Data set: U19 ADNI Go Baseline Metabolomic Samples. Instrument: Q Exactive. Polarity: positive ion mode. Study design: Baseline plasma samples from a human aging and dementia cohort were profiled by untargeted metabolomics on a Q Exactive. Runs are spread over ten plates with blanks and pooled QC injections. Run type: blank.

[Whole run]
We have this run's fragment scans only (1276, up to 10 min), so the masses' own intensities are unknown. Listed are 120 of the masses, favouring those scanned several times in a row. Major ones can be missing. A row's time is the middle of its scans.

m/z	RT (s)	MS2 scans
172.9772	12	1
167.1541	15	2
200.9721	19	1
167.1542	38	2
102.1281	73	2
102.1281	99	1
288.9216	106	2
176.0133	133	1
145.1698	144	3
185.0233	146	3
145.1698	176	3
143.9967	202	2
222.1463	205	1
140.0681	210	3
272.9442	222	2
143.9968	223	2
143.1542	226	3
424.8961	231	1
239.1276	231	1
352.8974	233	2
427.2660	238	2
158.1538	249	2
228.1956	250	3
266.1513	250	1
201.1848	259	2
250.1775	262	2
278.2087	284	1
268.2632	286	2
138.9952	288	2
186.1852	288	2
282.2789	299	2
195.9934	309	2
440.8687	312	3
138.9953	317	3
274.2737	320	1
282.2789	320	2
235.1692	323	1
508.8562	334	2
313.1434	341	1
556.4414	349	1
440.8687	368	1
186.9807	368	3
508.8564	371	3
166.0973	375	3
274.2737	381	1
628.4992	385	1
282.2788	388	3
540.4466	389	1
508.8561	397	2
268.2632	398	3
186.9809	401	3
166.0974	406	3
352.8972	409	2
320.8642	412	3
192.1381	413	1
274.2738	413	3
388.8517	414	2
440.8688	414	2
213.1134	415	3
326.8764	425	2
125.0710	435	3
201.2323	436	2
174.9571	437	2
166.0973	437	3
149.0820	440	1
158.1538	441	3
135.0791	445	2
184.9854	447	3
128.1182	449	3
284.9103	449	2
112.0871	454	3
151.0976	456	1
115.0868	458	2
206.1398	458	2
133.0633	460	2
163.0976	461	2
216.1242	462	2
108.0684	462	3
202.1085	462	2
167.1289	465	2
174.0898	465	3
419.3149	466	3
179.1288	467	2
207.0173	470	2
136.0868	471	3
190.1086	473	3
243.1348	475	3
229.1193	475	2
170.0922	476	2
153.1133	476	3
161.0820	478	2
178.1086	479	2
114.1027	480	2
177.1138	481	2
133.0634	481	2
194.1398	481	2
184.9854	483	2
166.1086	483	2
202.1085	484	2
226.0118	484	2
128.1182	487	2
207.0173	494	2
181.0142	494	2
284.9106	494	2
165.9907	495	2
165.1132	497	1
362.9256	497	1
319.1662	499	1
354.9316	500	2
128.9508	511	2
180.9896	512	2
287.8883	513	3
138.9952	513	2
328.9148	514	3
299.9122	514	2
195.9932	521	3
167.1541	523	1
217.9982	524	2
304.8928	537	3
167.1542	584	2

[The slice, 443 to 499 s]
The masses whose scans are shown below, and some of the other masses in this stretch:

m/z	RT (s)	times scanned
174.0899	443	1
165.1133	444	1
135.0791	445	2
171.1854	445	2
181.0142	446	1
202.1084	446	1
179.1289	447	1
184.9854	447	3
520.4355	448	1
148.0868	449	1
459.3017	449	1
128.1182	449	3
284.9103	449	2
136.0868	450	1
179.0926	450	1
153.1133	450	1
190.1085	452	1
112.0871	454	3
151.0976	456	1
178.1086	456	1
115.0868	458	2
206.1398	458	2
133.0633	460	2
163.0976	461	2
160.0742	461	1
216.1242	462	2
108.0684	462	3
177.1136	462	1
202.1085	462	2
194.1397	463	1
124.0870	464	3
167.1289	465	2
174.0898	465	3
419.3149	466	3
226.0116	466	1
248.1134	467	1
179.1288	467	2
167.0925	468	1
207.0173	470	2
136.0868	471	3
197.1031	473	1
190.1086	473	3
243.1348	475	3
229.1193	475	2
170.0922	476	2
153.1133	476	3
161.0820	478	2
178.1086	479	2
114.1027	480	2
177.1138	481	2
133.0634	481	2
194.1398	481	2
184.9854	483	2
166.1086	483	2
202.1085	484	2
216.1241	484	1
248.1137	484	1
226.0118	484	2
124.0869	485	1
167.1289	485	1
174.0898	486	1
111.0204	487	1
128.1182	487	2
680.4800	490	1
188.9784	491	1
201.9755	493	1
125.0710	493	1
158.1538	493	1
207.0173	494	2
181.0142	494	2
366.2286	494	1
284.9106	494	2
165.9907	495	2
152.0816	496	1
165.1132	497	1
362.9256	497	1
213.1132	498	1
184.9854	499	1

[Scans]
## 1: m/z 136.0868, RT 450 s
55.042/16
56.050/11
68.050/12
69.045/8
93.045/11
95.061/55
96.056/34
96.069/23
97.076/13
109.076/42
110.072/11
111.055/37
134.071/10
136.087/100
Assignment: Composition C7H10N3+; not identified further. (p = 0.94).
Annotated peaks:
  56.050: C3H6N+ loss of C4H4N2
  68.050: C4H6N+ loss of C3H4N2
  69.045: C3H5N2+ loss of C4H5N
  93.045: C5H5N2+ loss of C2H5N
  95.061: C5H7N2+ loss of C2H3N
  96.056: C4H6N3+ loss of C3H4
  97.076: C5H9N2+ loss of C2HN
  109.076: C6H9N2+ loss of HCN
  110.072: C5H8N3+ loss of C2H2
  136.087: C7H10N3+ (precursor)

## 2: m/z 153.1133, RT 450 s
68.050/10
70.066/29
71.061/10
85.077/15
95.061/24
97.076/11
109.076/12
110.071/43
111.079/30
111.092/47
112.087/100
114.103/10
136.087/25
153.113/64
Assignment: Composition C7H13N4+; not identified further. (p = 1.00).
Annotated peaks:
  68.050: C4H6N+ loss of C3H7N3
  70.066: C4H8N+ loss of C3H5N3
  71.061: C3H7N2+ loss of C4H6N2
  85.077: C4H9N2+ loss of C3H4N2
  95.061: C5H7N2+ loss of C2H6N2
  97.076: C5H9N2+ loss of C2H4N2
  109.076: C6H9N2+ loss of CH4N2
  110.071: C5H8N3+ loss of C2H5N
  111.092: C6H11N2+ loss of CH2N2
  112.087: C5H10N3+ loss of C2H3N
  114.103: C5H12N3+ loss of C2HN
  136.087: C7H10N3+ loss of NH3
  153.113: C7H13N4+ (precursor)

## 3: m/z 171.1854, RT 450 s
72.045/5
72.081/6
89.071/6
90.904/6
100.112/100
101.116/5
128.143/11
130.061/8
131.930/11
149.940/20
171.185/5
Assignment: Likely formula C10H22N2 ([M+H]+, ion C10H23N2+). (p = 0.90).
Annotated peaks:
  72.081: C4H10N+ loss of C6H13N
  100.112: C6H14N+ loss of C4H9N
  128.143: C8H18N+ loss of C2H5N
  171.185: C10H23N2+ (precursor)

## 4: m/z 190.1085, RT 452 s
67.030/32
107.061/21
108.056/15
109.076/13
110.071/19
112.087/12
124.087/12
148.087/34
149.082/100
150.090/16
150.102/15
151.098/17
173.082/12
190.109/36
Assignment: Composition C9H12N5+; not identified further. (p = 0.99).
Annotated peaks:
  67.030: C3H3N2+ loss of C6H9N3
  107.061: C6H7N2+ loss of C3H5N3
  108.056: C5H6N3+ loss of C4H6N2
  109.076: C6H9N2+ loss of C3H3N3
  110.071: C5H8N3+ loss of C4H4N2
  112.087: C5H10N3+ loss of C4H2N2
  124.087: C6H10N3+ loss of C3H2N2
  148.087: C8H10N3+ loss of CH2N2
  149.082: C7H9N4+ loss of C2H3N
  150.090: C7H10N4+•
  150.102: C8H12N3+ loss of CN2
  151.098: C7H11N4+ loss of C2HN
  173.082: C9H9N4+ loss of NH3
  190.109: C9H12N5+ (precursor)

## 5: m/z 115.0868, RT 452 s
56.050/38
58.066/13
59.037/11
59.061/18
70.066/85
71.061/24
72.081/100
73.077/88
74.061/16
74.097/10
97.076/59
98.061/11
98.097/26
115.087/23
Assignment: Likely formula C5H10N2O ([M+H]+, ion C5H11N2O+). (p = 0.90).
Annotated peaks:
  56.050: C3H6N+ loss of C2H5NO
  58.066: C3H8N+ loss of C2H3NO
  59.061: C2H7N2+ loss of C3H4O
  70.066: C4H8N+ loss of CH3NO
  71.061: C3H7N2+ loss of C2H4O
  72.081: C4H10N+ loss of HNCO
  73.077: C3H9N2+ loss of C2H2O
  74.061: C3H8NO+ loss of C2H3N
  97.076: C5H9N2+ loss of H2O
  98.061: C5H8NO+ loss of NH3
  115.087: C5H11N2O+ (precursor)

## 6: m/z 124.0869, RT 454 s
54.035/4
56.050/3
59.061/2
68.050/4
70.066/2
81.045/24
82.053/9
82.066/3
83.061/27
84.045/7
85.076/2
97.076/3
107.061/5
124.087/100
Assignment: Composition C6H10N3+; not identified further. (p = 0.96).
Annotated peaks:
  54.035: C3H4N+ loss of C3H6N2
  56.050: C3H6N+ loss of C3H4N2
  59.061: C2H7N2+ loss of C4H3N
  68.050: C4H6N+ loss of C2H4N2
  70.066: C4H8N+ loss of C2H2N2
  81.045: C4H5N2+ loss of C2H5N
  82.066: C5H8N+ loss of CH2N2
  83.061: C4H7N2+ loss of C2H3N
  85.076: C4H9N2+ loss of C2HN
  97.076: C5H9N2+ loss of HCN
  107.061: C6H7N2+ loss of NH3
  124.087: C6H10N3+ (precursor)

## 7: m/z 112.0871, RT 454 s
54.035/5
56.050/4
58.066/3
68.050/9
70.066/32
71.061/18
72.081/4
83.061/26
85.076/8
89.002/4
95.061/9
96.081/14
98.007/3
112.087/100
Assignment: Composition C5H10N3+; not identified further. (p = 1.00).
Annotated peaks:
  54.035: C3H4N+ loss of C2H6N2
  56.050: C3H6N+ loss of C2H4N2
  58.066: C3H8N+ loss of C2H2N2
  68.050: C4H6N+ loss of CH4N2
  70.066: C4H8N+ loss of CH2N2
  71.061: C3H7N2+ loss of C2H3N
  72.081: C4H10N+ loss of CN2
  83.061: C4H7N2+ loss of CH3N
  85.076: C4H9N2+ loss of HCN
  95.061: C5H7N2+ loss of NH3
  112.087: C5H10N3+ (precursor)

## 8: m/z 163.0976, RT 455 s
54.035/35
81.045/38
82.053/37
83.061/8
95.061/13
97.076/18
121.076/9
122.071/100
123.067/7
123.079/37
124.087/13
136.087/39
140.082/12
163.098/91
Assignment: Composition C8H11N4+; not identified further. (p = 1.00).
Annotated peaks:
  54.035: C3H4N+ loss of C5H7N3
  81.045: C4H5N2+ loss of C4H6N2
  83.061: C4H7N2+ loss of C4H4N2
  95.061: C5H7N2+ loss of C3H4N2
  97.076: C5H9N2+ loss of C3H2N2
  121.076: C7H9N2+ loss of CH2N2
  122.071: C6H8N3+ loss of C2H3N
  123.067: C5H7N4+ loss of C3H4
  123.079: C6H9N3+•
  124.087: C6H10N3+ loss of C2HN
  136.087: C7H10N3+ loss of HCN
  163.098: C8H11N4+ (precursor)

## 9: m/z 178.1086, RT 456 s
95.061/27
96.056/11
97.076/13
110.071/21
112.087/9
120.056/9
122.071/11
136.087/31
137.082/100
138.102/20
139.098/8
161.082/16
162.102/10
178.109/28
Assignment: Composition C8H12N5+; not identified further. (p = 1.00).
Annotated peaks:
  95.061: C5H7N2+ loss of C3H5N3
  96.056: C4H6N3+ loss of C4H6N2
  97.076: C5H9N2+ loss of C3H3N3
  110.071: C5H8N3+ loss of C3H4N2
  112.087: C5H10N3+ loss of C3H2N2
  120.056: C6H6N3+ loss of C2H6N2
  122.071: C6H8N3+ loss of C2H4N2
  136.087: C7H10N3+ loss of CH2N2
  137.082: C6H9N4+ loss of C2H3N
  138.102: C7H12N3+ loss of CN2
  139.098: C6H11N4+ loss of C2HN
  161.082: C8H9N4+ loss of NH3
  178.109: C8H12N5+ (precursor)

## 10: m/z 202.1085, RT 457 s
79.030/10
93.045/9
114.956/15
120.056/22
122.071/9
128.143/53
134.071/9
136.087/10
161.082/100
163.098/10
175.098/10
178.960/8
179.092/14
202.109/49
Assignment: Composition C10H12N5+; not identified further. (p = 0.98).
Annotated peaks:
  79.030: C4H3N2+ loss of C6H9N3
  93.045: C5H5N2+ loss of C5H7N3
  120.056: C6H6N3+ loss of C4H6N2
  122.071: C6H8N3+ loss of C4H4N2
  134.071: C7H8N3+ loss of C3H4N2
  136.087: C7H10N3+ loss of C3H2N2
  161.082: C8H9N4+ loss of C2H3N
  163.098: C8H11N4+ loss of C2HN
  175.098: C9H11N4+ loss of HCN
  202.109: C10H12N5+ (precursor)

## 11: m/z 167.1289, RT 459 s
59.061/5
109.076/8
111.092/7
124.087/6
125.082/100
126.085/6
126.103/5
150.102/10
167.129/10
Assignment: Composition C8H15N4+; not identified further. (p = 1.00).
Annotated peaks:
  59.061: C2H7N2+ loss of C6H8N2
  109.076: C6H9N2+ loss of C2H6N2
  111.092: C6H11N2+ loss of C2H4N2
  124.087: C6H10N3+ loss of C2H5N
  125.082: C5H9N4+ loss of C3H6
  126.103: C6H12N3+ loss of C2H3N
  150.102: C8H12N3+ loss of NH3
  167.129: C8H15N4+ (precursor)

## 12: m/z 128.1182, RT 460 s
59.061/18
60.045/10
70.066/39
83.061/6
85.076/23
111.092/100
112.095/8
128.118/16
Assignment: Composition C6H14N3+; not identified further. (p = 1.00).
Structure candidates for C6H13N3 [M+H]+, most likely first:
  2-(2-methyl-4,5-dihydroimidazol-1-yl)ethanamine, CC1=NCCN1CCN: 10%
  none of these: 90%
Annotated peaks:
  59.061: C2H7N2+ loss of C4H7N
  70.066: C4H8N+ loss of C2H6N2
  83.061: C4H7N2+ loss of C2H7N
  85.076: C4H9N2+ loss of C2H5N
  111.092: C6H11N2+ loss of NH3
  128.118: C6H14N3+ (precursor)

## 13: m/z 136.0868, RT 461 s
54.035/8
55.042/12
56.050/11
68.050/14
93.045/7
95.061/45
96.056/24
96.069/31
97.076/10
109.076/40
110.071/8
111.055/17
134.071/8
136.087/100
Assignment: Composition C7H10N3+; not identified further. (p = 0.94).
Annotated peaks:
  54.035: C3H4N+ loss of C4H6N2
  56.050: C3H6N+ loss of C4H4N2
  68.050: C4H6N+ loss of C3H4N2
  93.045: C5H5N2+ loss of C2H5N
  95.061: C5H7N2+ loss of C2H3N
  96.056: C4H6N3+ loss of C3H4
  97.076: C5H9N2+ loss of C2HN
  109.076: C6H9N2+ loss of HCN
  110.071: C5H8N3+ loss of C2H2
  136.087: C7H10N3+ (precursor)

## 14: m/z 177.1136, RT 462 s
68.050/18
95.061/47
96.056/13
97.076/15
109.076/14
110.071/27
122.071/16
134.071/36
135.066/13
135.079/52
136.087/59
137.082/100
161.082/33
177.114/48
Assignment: Composition C9H13N4+; not identified further. (p = 0.91).
Annotated peaks:
  68.050: C4H6N+ loss of C5H7N3
  95.061: C5H7N2+ loss of C4H6N2
  96.056: C4H6N3+ loss of C5H7N
  97.076: C5H9N2+ loss of C4H4N2
  109.076: C6H9N2+ loss of C3H4N2
  110.071: C5H8N3+ loss of C4H5N
  122.071: C6H8N3+ loss of C3H5N
  134.071: C7H8N3+ loss of C2H5N
  135.066: C6H7N4+ loss of C3H6
  135.079: C7H9N3+•
  136.087: C7H10N3+ loss of C2H3N
  137.082: C6H9N4+ loss of C3H4
  161.082: C8H9N4+ loss of CH4
  177.114: C9H13N4+ (precursor)

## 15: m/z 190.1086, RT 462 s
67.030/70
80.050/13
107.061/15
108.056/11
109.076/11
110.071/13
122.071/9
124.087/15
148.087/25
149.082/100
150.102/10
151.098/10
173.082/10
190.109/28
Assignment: Composition C9H12N5+; not identified further. (p = 0.99).
Annotated peaks:
  67.030: C3H3N2+ loss of C6H9N3
  80.050: C5H6N+ loss of C4H6N4
  107.061: C6H7N2+ loss of C3H5N3
  108.056: C5H6N3+ loss of C4H6N2
  109.076: C6H9N2+ loss of C3H3N3
  110.071: C5H8N3+ loss of C4H4N2
  122.071: C6H8N3+ loss of C3H4N2
  124.087: C6H10N3+ loss of C3H2N2
  148.087: C8H10N3+ loss of CH2N2
  149.082: C7H9N4+ loss of C2H3N
  150.102: C8H12N3+ loss of CN2
  151.098: C7H11N4+ loss of C2HN
  173.082: C9H9N4+ loss of NH3
  190.109: C9H12N5+ (precursor)

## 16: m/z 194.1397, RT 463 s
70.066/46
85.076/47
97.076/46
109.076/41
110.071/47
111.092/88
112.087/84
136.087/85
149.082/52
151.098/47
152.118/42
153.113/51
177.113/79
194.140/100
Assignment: Composition C9H16N5+; not identified further. (p = 0.99).
Annotated peaks:
  70.066: C4H8N+ loss of C5H8N4
  85.076: C4H9N2+ loss of C5H7N3
  97.076: C5H9N2+ loss of C4H7N3
  109.076: C6H9N2+ loss of C3H7N3
  110.071: C5H8N3+ loss of C4H8N2
  111.092: C6H11N2+ loss of C3H5N3
  112.087: C5H10N3+ loss of C4H6N2
  136.087: C7H10N3+ loss of C2H6N2
  149.082: C7H9N4+ loss of C2H7N
  151.098: C7H11N4+ loss of C2H5N
  152.118: C8H14N3+ loss of CH2N2
  153.113: C7H13N4+ loss of C2H3N
  194.140: C9H16N5+ (precursor)

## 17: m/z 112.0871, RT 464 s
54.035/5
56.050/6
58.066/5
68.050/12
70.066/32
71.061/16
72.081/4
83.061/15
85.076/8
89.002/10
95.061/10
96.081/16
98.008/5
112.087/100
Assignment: Composition C5H10N3+; not identified further. (p = 1.00).
Annotated peaks:
  54.035: C3H4N+ loss of C2H6N2
  56.050: C3H6N+ loss of C2H4N2
  58.066: C3H8N+ loss of C2H2N2
  68.050: C4H6N+ loss of CH4N2
  70.066: C4H8N+ loss of CH2N2
  71.061: C3H7N2+ loss of C2H3N
  72.081: C4H10N+ loss of CN2
  83.061: C4H7N2+ loss of CH3N
  85.076: C4H9N2+ loss of HCN
  95.061: C5H7N2+ loss of NH3
  112.087: C5H10N3+ (precursor)

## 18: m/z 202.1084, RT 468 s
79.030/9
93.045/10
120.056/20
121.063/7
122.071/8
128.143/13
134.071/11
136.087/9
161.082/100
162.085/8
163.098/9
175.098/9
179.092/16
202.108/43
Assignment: Composition C10H12N5+; not identified further. (p = 0.99).
Annotated peaks:
  79.030: C4H3N2+ loss of C6H9N3
  93.045: C5H5N2+ loss of C5H7N3
  120.056: C6H6N3+ loss of C4H6N2
  122.071: C6H8N3+ loss of C4H4N2
  134.071: C7H8N3+ loss of C3H4N2
  136.087: C7H10N3+ loss of C3H2N2
  161.082: C8H9N4+ loss of C2H3N
  163.098: C8H11N4+ loss of C2HN
  175.098: C9H11N4+ loss of HCN
  202.108: C10H12N5+ (precursor)

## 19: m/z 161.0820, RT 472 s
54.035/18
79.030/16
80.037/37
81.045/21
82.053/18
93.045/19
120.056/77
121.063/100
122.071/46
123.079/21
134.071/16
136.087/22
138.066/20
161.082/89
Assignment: Composition C8H9N4+; not identified further. (p = 1.00).
Annotated peaks:
  54.035: C3H4N+ loss of C5H5N3
  79.030: C4H3N2+ loss of C4H6N2
  80.037: C4H4N2+•
  81.045: C4H5N2+ loss of C4H4N2
  93.045: C5H5N2+ loss of C3H4N2
  120.056: C6H6N3+ loss of C2H3N
  121.063: C6H7N3+•
  122.071: C6H8N3+ loss of C2HN
  134.071: C7H8N3+ loss of HCN
  161.082: C8H9N4+ (precursor)

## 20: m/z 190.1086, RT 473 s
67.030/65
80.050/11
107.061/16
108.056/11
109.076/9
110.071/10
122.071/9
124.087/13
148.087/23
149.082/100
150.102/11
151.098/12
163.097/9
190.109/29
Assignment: Composition C9H12N5+; not identified further. (p = 0.99).
Annotated peaks:
  67.030: C3H3N2+ loss of C6H9N3
  80.050: C5H6N+ loss of C4H6N4
  107.061: C6H7N2+ loss of C3H5N3
  108.056: C5H6N3+ loss of C4H6N2
  109.076: C6H9N2+ loss of C3H3N3
  110.071: C5H8N3+ loss of C4H4N2
  122.071: C6H8N3+ loss of C3H4N2
  124.087: C6H10N3+ loss of C3H2N2
  148.087: C8H10N3+ loss of CH2N2
  149.082: C7H9N4+ loss of C2H3N
  150.102: C8H12N3+ loss of CN2
  151.098: C7H11N4+ loss of C2HN
  163.097: C8H11N4+ loss of HCN
  190.109: C9H12N5+ (precursor)

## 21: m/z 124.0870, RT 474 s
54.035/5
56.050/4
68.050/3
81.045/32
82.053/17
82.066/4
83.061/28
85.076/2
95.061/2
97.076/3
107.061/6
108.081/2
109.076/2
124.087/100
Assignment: Composition C6H10N3+; not identified further. (p = 1.00).
Annotated peaks:
  54.035: C3H4N+ loss of C3H6N2
  56.050: C3H6N+ loss of C3H4N2
  68.050: C4H6N+ loss of C2H4N2
  81.045: C4H5N2+ loss of C2H5N
  82.066: C5H8N+ loss of CH2N2
  83.061: C4H7N2+ loss of C2H3N
  85.076: C4H9N2+ loss of C2HN
  95.061: C5H7N2+ loss of CH3N
  97.076: C5H9N2+ loss of HCN
  107.061: C6H7N2+ loss of NH3
  124.087: C6H10N3+ (precursor)

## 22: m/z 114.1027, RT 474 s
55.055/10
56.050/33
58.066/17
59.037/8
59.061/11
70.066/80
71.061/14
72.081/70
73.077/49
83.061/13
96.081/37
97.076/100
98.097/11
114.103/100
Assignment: Composition C5H12N3+; not identified further. (p = 1.00).
Annotated peaks:
  55.055: C4H7+ loss of CH5N3
  56.050: C3H6N+ loss of C2H6N2
  58.066: C3H8N+ loss of C2H4N2
  59.061: C2H7N2+ loss of C3H5N
  70.066: C4H8N+ loss of CH4N2
  71.061: C3H7N2+ loss of C2H5N
  72.081: C4H10N+ loss of CH2N2
  73.077: C3H9N2+ loss of C2H3N
  83.061: C4H7N2+ loss of CH5N
  97.076: C5H9N2+ loss of NH3
  114.103: C5H12N3+ (precursor)

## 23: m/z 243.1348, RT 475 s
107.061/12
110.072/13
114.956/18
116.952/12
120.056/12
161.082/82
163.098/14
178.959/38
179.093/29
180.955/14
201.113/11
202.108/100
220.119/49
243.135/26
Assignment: Composition C12H15N6+; not identified further. Another ion of the same compound would help confirm this. (p = 0.98).
Annotated peaks:
  107.061: C6H7N2+ loss of C6H8N4
  110.072: C5H8N3+ loss of C7H7N3
  120.056: C6H6N3+ loss of C6H9N3
  161.082: C8H9N4+ loss of C4H6N2
  163.098: C8H11N4+ loss of C4H4N2
  201.113: C11H13N4+ loss of CH2N2
  202.108: C10H12N5+ loss of C2H3N
  243.135: C12H15N6+ (precursor)

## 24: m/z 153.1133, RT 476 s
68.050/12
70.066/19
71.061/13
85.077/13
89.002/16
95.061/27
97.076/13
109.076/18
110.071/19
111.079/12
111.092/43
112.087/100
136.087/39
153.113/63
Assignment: Composition C7H13N4+; not identified further. (p = 1.00).
Annotated peaks:
  68.050: C4H6N+ loss of C3H7N3
  70.066: C4H8N+ loss of C3H5N3
  71.061: C3H7N2+ loss of C4H6N2
  85.077: C4H9N2+ loss of C3H4N2
  95.061: C5H7N2+ loss of C2H6N2
  97.076: C5H9N2+ loss of C2H4N2
  109.076: C6H9N2+ loss of CH4N2
  110.071: C5H8N3+ loss of C2H5N
  111.092: C6H11N2+ loss of CH2N2
  112.087: C5H10N3+ loss of C2H3N
  136.087: C7H10N3+ loss of NH3
  153.113: C7H13N4+ (precursor)

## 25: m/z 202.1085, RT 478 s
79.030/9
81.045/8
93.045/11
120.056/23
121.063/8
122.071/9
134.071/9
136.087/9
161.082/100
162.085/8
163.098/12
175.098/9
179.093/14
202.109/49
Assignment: Composition C10H12N5+; not identified further. (p = 0.99).
Annotated peaks:
  79.030: C4H3N2+ loss of C6H9N3
  81.045: C4H5N2+ loss of C6H7N3
  93.045: C5H5N2+ loss of C5H7N3
  120.056: C6H6N3+ loss of C4H6N2
  122.071: C6H8N3+ loss of C4H4N2
  134.071: C7H8N3+ loss of C3H4N2
  136.087: C7H10N3+ loss of C3H2N2
  161.082: C8H9N4+ loss of C2H3N
  163.098: C8H11N4+ loss of C2HN
  175.098: C9H11N4+ loss of HCN
  202.109: C10H12N5+ (precursor)

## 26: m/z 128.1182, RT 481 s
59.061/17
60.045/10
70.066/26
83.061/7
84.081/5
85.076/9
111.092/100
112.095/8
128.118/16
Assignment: Composition C6H14N3+; not identified further. (p = 1.00).
Structure candidates for C6H13N3 [M+H]+, most likely first:
  2-(2-methyl-4,5-dihydroimidazol-1-yl)ethanamine, CC1=NCCN1CCN: 10%
  none of these: 90%
Annotated peaks:
  59.061: C2H7N2+ loss of C4H7N
  70.066: C4H8N+ loss of C2H6N2
  83.061: C4H7N2+ loss of C2H7N
  84.081: C5H10N+ loss of CH4N2
  85.076: C4H9N2+ loss of C2H5N
  111.092: C6H11N2+ loss of NH3
  128.118: C6H14N3+ (precursor)

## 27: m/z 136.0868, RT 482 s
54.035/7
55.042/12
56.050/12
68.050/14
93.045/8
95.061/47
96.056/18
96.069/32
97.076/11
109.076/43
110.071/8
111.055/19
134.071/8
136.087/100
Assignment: Composition C7H10N3+; not identified further. (p = 0.94).
Annotated peaks:
  54.035: C3H4N+ loss of C4H6N2
  56.050: C3H6N+ loss of C4H4N2
  68.050: C4H6N+ loss of C3H4N2
  93.045: C5H5N2+ loss of C2H5N
  95.061: C5H7N2+ loss of C2H3N
  96.056: C4H6N3+ loss of C3H4
  97.076: C5H9N2+ loss of C2HN
  109.076: C6H9N2+ loss of HCN
  110.071: C5H8N3+ loss of C2H2
  136.087: C7H10N3+ (precursor)

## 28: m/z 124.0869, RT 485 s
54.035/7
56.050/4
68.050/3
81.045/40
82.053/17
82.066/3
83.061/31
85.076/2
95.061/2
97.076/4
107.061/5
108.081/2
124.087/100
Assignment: Composition C6H10N3+; not identified further. (p = 1.00).
Annotated peaks:
  54.035: C3H4N+ loss of C3H6N2
  56.050: C3H6N+ loss of C3H4N2
  68.050: C4H6N+ loss of C2H4N2
  81.045: C4H5N2+ loss of C2H5N
  82.066: C5H8N+ loss of CH2N2
  83.061: C4H7N2+ loss of C2H3N
  85.076: C4H9N2+ loss of C2HN
  95.061: C5H7N2+ loss of CH3N
  97.076: C5H9N2+ loss of HCN
  107.061: C6H7N2+ loss of NH3
  124.087: C6H10N3+ (precursor)

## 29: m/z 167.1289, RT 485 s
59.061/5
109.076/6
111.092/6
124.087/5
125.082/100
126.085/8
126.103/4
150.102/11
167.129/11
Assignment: Composition C8H15N4+; not identified further. (p = 1.00).
Annotated peaks:
  59.061: C2H7N2+ loss of C6H8N2
  109.076: C6H9N2+ loss of C2H6N2
  111.092: C6H11N2+ loss of C2H4N2
  124.087: C6H10N3+ loss of C2H5N
  125.082: C5H9N4+ loss of C3H6
  126.103: C6H12N3+ loss of C2H3N
  150.102: C8H12N3+ loss of NH3
  167.129: C8H15N4+ (precursor)

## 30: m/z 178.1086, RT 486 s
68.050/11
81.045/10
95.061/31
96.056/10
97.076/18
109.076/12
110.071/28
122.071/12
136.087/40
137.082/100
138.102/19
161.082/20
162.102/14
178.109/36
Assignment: Composition C8H12N5+; not identified further. (p = 1.00).
Annotated peaks:
  68.050: C4H6N+ loss of C4H6N4
  81.045: C4H5N2+ loss of C4H7N3
  95.061: C5H7N2+ loss of C3H5N3
  96.056: C4H6N3+ loss of C4H6N2
  97.076: C5H9N2+ loss of C3H3N3
  109.076: C6H9N2+ loss of C2H3N3
  110.071: C5H8N3+ loss of C3H4N2
  122.071: C6H8N3+ loss of C2H4N2
  136.087: C7H10N3+ loss of CH2N2
  137.082: C6H9N4+ loss of C2H3N
  138.102: C7H12N3+ loss of CN2
  161.082: C8H9N4+ loss of NH3
  178.109: C8H12N5+ (precursor)

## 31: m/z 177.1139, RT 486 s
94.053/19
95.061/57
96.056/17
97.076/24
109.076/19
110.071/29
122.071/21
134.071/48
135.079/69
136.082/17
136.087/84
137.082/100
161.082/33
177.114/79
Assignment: Composition C9H13N4+; not identified further. (p = 0.91).
Annotated peaks:
  94.053: C5H6N2+•
  95.061: C5H7N2+ loss of C4H6N2
  96.056: C4H6N3+ loss of C5H7N
  97.076: C5H9N2+ loss of C4H4N2
  109.076: C6H9N2+ loss of C3H4N2
  110.071: C5H8N3+ loss of C4H5N
  122.071: C6H8N3+ loss of C3H5N
  134.071: C7H8N3+ loss of C2H5N
  135.079: C7H9N3+•
  136.087: C7H10N3+ loss of C2H3N
  137.082: C6H9N4+ loss of C3H4
  161.082: C8H9N4+ loss of CH4
  177.114: C9H13N4+ (precursor)

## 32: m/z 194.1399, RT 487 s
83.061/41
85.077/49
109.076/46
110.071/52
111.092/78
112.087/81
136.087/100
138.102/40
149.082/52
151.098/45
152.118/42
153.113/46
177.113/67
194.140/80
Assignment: Composition C9H16N5+; not identified further. (p = 0.99).
Annotated peaks:
  83.061: C4H7N2+ loss of C5H9N3
  85.077: C4H9N2+ loss of C5H7N3
  109.076: C6H9N2+ loss of C3H7N3
  110.071: C5H8N3+ loss of C4H8N2
  111.092: C6H11N2+ loss of C3H5N3
  112.087: C5H10N3+ loss of C4H6N2
  136.087: C7H10N3+ loss of C2H6N2
  138.102: C7H12N3+ loss of C2H4N2
  149.082: C7H9N4+ loss of C2H7N
  151.098: C7H11N4+ loss of C2H5N
  152.118: C8H14N3+ loss of CH2N2
  153.113: C7H13N4+ loss of C2H3N
  194.140: C9H16N5+ (precursor)

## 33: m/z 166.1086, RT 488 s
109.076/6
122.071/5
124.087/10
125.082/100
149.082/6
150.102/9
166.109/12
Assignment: Composition C7H12N5+; not identified further. (p = 1.00).
Annotated peaks:
  109.076: C6H9N2+ loss of CH3N3
  122.071: C6H8N3+ loss of CH4N2
  124.087: C6H10N3+ loss of CH2N2
  125.082: C5H9N4+ loss of C2H3N
  149.082: C7H9N4+ loss of NH3
  166.109: C7H12N5+ (precursor)

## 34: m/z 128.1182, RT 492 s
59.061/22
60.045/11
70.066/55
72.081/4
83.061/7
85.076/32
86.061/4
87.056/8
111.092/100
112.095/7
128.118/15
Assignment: Composition C6H14N3+; not identified further. (p = 1.00).
Structure candidates for C6H13N3 [M+H]+, most likely first:
  2-(2-methyl-4,5-dihydroimidazol-1-yl)ethanamine, CC1=NCCN1CCN: 10%
  none of these: 90%
Annotated peaks:
  59.061: C2H7N2+ loss of C4H7N
  70.066: C4H8N+ loss of C2H6N2
  72.081: C4H10N+ loss of C2H4N2
  83.061: C4H7N2+ loss of C2H7N
  85.076: C4H9N2+ loss of C2H5N
  111.092: C6H11N2+ loss of NH3
  128.118: C6H14N3+ (precursor)

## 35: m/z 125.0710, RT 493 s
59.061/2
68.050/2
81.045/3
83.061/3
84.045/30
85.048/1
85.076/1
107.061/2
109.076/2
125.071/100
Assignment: Composition C6H9N2O+; not identified further. (p = 1.00).
Annotated peaks:
  59.061: C2H7N2+ loss of C4H2O
  68.050: C4H6N+ loss of C2H3NO
  81.045: C4H5N2+ loss of C2H4O
  83.061: C4H7N2+ loss of C2H2O
  84.045: C4H6NO+ loss of C2H3N
  107.061: C6H7N2+ loss of H2O
  125.071: C6H9N2O+ (precursor)

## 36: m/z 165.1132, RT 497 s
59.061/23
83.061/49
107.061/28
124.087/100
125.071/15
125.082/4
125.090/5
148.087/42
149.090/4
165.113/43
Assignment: Composition C8H13N4+; not identified further. (p = 1.00).
Annotated peaks:
  59.061: C2H7N2+ loss of C6H6N2
  83.061: C4H7N2+ loss of C4H6N2
  107.061: C6H7N2+ loss of C2H6N2
  124.087: C6H10N3+ loss of C2H3N
  125.082: C5H9N4+ loss of C3H4
  148.087: C8H10N3+ loss of NH3
  165.113: C8H13N4+ (precursor)

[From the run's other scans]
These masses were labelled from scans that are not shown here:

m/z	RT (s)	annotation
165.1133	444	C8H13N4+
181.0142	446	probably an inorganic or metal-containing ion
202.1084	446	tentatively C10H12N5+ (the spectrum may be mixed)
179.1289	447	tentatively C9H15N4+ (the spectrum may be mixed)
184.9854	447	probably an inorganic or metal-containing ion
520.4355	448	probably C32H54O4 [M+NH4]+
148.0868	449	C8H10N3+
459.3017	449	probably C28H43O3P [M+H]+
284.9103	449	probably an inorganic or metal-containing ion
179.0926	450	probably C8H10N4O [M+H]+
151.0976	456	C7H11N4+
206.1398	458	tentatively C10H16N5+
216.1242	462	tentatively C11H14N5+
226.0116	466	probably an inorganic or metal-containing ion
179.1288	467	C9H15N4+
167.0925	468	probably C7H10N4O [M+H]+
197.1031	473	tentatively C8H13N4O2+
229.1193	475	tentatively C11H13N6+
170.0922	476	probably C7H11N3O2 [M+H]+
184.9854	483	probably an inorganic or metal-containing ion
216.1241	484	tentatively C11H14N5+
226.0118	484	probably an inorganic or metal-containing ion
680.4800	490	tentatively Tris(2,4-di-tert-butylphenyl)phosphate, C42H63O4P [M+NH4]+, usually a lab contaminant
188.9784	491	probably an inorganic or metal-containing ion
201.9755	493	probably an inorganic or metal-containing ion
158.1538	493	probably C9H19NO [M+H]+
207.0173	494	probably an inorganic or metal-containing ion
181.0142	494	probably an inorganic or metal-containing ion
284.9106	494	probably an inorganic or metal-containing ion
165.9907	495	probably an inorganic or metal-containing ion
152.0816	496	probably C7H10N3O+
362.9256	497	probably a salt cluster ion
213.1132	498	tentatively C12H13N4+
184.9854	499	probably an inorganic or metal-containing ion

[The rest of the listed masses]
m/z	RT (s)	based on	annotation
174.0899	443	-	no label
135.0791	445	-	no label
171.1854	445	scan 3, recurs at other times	probably C10H22N2 [M+H]+ (perhaps background, or a peak's tail)
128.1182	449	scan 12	C6H14N3+
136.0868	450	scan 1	C7H10N3+
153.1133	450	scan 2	C7H13N4+
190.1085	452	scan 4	C9H12N5+
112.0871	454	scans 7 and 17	C5H10N3+
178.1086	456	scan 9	C8H12N5+
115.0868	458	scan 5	probably C5H10N2O [M+H]+
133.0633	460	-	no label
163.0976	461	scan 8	C8H11N4+
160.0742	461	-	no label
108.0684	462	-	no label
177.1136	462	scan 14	C9H13N4+
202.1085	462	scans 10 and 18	C10H12N5+
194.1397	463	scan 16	C9H16N5+
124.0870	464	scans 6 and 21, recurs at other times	C6H10N3+ (perhaps background, or a peak's tail)
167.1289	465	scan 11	C8H15N4+
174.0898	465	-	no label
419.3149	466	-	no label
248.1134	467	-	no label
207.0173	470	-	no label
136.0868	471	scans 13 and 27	C7H10N3+
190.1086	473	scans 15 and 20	C9H12N5+
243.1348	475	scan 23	probably C12H15N6+
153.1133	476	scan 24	C7H13N4+
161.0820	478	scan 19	C8H9N4+
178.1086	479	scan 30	C8H12N5+
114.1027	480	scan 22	C5H12N3+
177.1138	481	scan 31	C9H13N4+
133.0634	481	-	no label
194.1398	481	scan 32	C9H16N5+
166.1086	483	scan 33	C7H12N5+
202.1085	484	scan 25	C10H12N5+
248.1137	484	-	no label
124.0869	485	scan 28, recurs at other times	C6H10N3+ (perhaps background, or a peak's tail)
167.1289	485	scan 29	C8H15N4+
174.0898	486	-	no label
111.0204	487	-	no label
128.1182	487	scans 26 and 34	C6H14N3+
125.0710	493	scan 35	C6H9N2O+
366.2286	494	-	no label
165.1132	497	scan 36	C8H13N4+